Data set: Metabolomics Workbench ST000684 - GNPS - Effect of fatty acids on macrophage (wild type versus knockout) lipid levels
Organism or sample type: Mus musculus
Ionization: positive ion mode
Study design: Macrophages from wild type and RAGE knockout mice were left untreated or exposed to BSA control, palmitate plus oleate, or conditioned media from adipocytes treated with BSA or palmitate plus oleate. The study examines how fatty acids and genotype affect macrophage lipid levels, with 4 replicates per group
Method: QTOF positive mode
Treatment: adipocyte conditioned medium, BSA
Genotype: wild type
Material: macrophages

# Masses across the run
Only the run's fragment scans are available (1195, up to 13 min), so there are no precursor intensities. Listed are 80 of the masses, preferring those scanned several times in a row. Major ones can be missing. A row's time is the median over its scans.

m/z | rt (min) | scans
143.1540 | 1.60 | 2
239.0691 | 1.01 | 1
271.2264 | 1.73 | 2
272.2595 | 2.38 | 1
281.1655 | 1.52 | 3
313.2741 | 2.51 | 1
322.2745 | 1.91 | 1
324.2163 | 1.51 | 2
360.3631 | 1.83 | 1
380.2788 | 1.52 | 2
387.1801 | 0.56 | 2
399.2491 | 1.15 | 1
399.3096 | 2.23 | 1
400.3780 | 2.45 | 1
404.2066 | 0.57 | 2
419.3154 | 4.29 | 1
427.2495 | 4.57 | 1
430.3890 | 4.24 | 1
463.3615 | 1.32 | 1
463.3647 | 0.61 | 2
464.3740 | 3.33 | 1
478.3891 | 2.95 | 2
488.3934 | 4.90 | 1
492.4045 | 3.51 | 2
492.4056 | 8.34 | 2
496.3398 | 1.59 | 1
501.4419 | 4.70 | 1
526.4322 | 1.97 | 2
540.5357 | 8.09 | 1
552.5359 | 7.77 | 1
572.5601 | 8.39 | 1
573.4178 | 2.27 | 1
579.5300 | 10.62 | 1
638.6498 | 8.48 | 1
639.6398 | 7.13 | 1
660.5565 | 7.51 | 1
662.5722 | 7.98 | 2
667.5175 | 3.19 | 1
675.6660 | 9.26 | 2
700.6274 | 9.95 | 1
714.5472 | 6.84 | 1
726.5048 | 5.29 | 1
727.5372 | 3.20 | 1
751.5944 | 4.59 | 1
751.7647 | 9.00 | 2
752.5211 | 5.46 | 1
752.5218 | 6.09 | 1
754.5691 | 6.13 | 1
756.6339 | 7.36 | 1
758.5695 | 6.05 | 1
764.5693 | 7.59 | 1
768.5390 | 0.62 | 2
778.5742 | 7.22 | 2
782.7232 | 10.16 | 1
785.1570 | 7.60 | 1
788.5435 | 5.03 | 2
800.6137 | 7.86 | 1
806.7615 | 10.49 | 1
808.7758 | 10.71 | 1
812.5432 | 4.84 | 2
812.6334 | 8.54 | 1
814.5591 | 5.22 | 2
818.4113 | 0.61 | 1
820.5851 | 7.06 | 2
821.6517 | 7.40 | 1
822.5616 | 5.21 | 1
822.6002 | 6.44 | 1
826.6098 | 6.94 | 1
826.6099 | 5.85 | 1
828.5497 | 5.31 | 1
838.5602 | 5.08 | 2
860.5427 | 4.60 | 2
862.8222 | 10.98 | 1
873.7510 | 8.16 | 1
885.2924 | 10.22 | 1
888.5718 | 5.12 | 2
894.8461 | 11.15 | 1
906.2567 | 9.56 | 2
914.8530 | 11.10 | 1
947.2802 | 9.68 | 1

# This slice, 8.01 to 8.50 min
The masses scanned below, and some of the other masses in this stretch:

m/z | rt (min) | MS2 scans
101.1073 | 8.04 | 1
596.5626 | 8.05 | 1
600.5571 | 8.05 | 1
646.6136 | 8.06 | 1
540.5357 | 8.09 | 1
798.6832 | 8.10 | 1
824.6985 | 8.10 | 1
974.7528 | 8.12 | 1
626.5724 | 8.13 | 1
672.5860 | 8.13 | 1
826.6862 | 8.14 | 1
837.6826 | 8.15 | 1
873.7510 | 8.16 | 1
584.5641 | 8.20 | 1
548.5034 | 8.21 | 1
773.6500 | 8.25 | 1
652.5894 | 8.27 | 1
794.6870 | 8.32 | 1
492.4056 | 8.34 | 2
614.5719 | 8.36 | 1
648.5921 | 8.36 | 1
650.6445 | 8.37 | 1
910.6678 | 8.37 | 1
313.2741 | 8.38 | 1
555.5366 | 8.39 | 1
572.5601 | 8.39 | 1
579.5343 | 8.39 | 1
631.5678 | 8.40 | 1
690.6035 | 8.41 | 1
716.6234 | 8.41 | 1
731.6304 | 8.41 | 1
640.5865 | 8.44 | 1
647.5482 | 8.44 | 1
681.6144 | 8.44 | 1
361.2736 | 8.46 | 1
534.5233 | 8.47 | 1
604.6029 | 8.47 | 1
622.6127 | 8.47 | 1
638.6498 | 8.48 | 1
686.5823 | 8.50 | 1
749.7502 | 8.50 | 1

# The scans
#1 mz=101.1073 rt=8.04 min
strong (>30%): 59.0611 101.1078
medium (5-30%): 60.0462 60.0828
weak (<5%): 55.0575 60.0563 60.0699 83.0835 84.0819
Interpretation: Ion C5H13N2+, likely [M+H]+ of C5H12N2; structure open.

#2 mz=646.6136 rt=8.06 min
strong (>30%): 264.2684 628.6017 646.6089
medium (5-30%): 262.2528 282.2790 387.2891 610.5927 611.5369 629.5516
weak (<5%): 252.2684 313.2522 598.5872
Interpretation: Peaks explained: 628.6017 C42H78NO2+, 610.5927 C42H76NO+, 264.2684 C18H34N+. Cer 18:1;O2/24:2, C42H79NO3, [M+H]+; ceramide by its class-specific fragments. Double-bond positions are not determined.

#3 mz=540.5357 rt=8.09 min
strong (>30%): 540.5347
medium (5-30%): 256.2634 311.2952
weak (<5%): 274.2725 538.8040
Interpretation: Peaks explained: 311.2952 C20H39O2+, 274.2725 C16H36NO2+, 256.2634 C16H34NO+. Composition C34H70NO3+; not identified further. Likely class: Fatty Acyls.

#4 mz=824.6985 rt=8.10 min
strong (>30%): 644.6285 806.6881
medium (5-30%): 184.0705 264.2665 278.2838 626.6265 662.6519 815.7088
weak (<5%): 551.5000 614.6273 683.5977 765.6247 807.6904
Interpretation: Assigned product ions: 806.6881 C49H92NO7+, 278.2838 C19H36N+. Lipid HexCer 43:2;O2 (C49H93NO8, [M+H]+); chains and positions are not fixed.

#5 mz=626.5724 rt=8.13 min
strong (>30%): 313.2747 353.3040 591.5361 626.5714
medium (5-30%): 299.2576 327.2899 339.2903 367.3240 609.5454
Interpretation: Peaks explained: 609.5454 C38H73O5+, 591.5361 C38H71O4+, 353.3040 C22H41O3+, 339.2903 C21H39O3+, 327.2899 C20H39O3+, 313.2747 C19H37O3+. DG 35:1, C38H72O5, [M+NH4]+; diacylglycerol by its class-specific fragments. Only the total of carbons and double bonds is known.

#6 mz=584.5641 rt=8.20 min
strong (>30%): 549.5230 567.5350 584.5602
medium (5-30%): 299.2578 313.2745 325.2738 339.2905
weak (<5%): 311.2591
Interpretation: Losses from the precursor: NH3 to 567.5350. Formula candidates: C36H74NO4+ 0.77. Top candidate: [M+NH4]+ of C36H70O4. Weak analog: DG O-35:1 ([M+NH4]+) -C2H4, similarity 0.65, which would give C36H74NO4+.

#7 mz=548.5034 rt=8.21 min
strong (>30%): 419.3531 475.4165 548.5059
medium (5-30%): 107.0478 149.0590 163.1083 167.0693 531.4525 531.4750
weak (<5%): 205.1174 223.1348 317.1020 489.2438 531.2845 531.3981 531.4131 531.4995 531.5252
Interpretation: Losses from the precursor: NH3 to 531.4750. Fragment formulas: 475.4165 C31H55O3+, 419.3531 C27H47O3+. [M+NH4]+ of C35H62O3; probably Irganox 1076, CCCCCCCCCCCCCCCCCCOC(=O)CCc1cc(C(C)(C)C)c(O)c(C(C)(C)C)c1 or a near isomer. Likely class: Fatty Acyls.

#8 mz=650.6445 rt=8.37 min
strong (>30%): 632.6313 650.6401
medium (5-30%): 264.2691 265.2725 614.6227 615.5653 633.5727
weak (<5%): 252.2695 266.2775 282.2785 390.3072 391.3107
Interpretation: Peaks explained: 632.6313 C42H82NO2+, 614.6227 C42H80NO+, 264.2691 C18H34N+. Ion C42H84NO3+, likely [M+H]+ of C42H83NO3; structure open. Likely class: Sphingolipids.

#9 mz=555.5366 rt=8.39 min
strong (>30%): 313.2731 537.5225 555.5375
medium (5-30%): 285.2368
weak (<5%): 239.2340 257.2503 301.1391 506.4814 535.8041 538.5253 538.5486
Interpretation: Formula candidates: C35H71O4+ 0.96. Top candidate: [M+H]+ of C35H70O4. Under C35H71O4+: fragments: 537.5225 C35H69O3+, 313.2731 C19H37O3+.

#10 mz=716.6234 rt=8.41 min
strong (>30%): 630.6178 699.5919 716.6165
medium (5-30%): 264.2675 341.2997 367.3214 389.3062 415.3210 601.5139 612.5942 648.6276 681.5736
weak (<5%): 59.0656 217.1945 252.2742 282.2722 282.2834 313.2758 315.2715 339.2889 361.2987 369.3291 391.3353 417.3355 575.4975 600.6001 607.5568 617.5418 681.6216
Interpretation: Assigned ions: 699.5919 C45H79O5+, 630.6178 C42H80NO2+, 389.3062 C25H41O3+, 264.2675 C18H34N+. Composition C45H82NO5+; not identified further. Likely class: Glycerolipids.

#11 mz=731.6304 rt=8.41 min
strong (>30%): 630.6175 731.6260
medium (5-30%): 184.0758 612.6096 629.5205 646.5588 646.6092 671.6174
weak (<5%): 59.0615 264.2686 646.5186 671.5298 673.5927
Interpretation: Composition C45H83N2O5+; not identified further. Another ion of the same compound would help confirm this.

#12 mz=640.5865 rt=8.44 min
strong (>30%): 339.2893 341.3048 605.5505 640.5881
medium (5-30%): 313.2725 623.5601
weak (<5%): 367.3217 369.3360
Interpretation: Peaks explained: 605.5505 C39H73O4+, 341.3048 C21H41O3+, 339.2893 C21H39O3+. DG 18:0_18:1, C39H74O5, [M+NH4]+; diacylglycerol by its class-specific fragments.

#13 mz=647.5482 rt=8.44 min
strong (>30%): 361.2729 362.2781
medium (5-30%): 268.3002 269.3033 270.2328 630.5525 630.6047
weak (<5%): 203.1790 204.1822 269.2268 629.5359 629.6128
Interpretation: Formula candidates: C36H76N2O5P+ 0.13.

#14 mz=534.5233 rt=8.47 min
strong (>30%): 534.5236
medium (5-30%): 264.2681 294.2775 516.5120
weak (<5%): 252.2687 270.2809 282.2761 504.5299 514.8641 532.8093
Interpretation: Cer 18:1;O2/17:0, C35H69NO3, [M+H-H2O]+; ceramide by its class-specific fragments. Double-bond positions are not determined.

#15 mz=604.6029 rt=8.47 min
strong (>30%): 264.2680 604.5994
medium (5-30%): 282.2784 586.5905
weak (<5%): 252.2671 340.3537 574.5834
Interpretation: Assigned product ions: 586.5905 C40H76NO+, 282.2784 C18H36NO+, 264.2680 C18H34N+, 252.2671 C17H34N+. Composition C40H78NO2+; not identified further. Likely class: Sphingolipids.

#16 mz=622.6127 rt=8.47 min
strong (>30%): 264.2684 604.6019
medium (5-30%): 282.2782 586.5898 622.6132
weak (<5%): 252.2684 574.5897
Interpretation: Fragment formulas: 604.6019 C40H78NO2+, 586.5898 C40H76NO+, 282.2782 C18H36NO+, 264.2684 C18H34N+. Level 3: Cer 18:1;O2/22:0 | C40H79NO3 | [M+H]+. Double-bond positions are not determined.

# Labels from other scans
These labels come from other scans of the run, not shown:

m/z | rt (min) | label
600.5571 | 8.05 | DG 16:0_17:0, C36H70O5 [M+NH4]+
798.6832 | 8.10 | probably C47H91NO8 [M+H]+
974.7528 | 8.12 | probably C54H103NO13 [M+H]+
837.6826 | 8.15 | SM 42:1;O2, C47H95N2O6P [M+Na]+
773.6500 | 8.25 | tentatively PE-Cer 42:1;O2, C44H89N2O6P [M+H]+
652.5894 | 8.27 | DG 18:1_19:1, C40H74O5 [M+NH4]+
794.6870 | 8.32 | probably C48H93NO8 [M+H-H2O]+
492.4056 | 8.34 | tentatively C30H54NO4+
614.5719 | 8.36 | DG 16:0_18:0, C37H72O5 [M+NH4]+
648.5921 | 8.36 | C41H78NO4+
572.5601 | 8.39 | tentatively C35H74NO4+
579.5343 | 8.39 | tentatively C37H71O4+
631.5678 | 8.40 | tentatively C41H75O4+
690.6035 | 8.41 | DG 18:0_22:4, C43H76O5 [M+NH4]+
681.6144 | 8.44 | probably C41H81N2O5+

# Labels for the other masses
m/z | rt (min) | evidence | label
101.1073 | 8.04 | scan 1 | probably C5H12N2 [M+H]+
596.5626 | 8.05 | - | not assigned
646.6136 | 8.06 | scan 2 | Cer 18:1;O2/24:2, C42H79NO3 [M+H]+
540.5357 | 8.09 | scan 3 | C34H70NO3+
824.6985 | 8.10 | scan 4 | HexCer 43:2;O2, C49H93NO8 [M+H]+
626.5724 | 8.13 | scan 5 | DG 35:1, C38H72O5 [M+NH4]+
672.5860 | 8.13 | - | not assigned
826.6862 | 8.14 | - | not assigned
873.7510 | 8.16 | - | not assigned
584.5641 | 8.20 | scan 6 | not assigned
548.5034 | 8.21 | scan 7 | likely Irganox 1076 or an isomer, C35H62O3 [M+NH4]+, usually a lab contaminant
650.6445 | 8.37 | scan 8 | probably C42H83NO3 [M+H]+
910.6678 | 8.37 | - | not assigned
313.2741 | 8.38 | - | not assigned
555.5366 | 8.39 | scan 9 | not assigned
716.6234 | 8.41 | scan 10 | C45H82NO5+
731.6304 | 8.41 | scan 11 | probably C45H83N2O5+
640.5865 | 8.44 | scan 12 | DG 18:0_18:1, C39H74O5 [M+NH4]+
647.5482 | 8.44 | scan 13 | not assigned
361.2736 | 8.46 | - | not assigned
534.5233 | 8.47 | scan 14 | Cer 18:1;O2/17:0, C35H69NO3 [M+H-H2O]+
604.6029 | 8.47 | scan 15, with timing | probably [M+H-H2O]+ of the molecule that gives 622.6127 (Cer 18:1;O2/22:0)
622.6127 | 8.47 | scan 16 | Cer 18:1;O2/22:0, C40H79NO3 [M+H]+
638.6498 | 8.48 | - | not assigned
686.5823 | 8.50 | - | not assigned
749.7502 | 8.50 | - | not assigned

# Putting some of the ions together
- At 8.47 min, 2 masses probably come from one molecule, Cer 18:1;O2/22:0 (C40H79NO3): 622.6127 [M+H]+ and 604.6029 [M+H-H2O]+.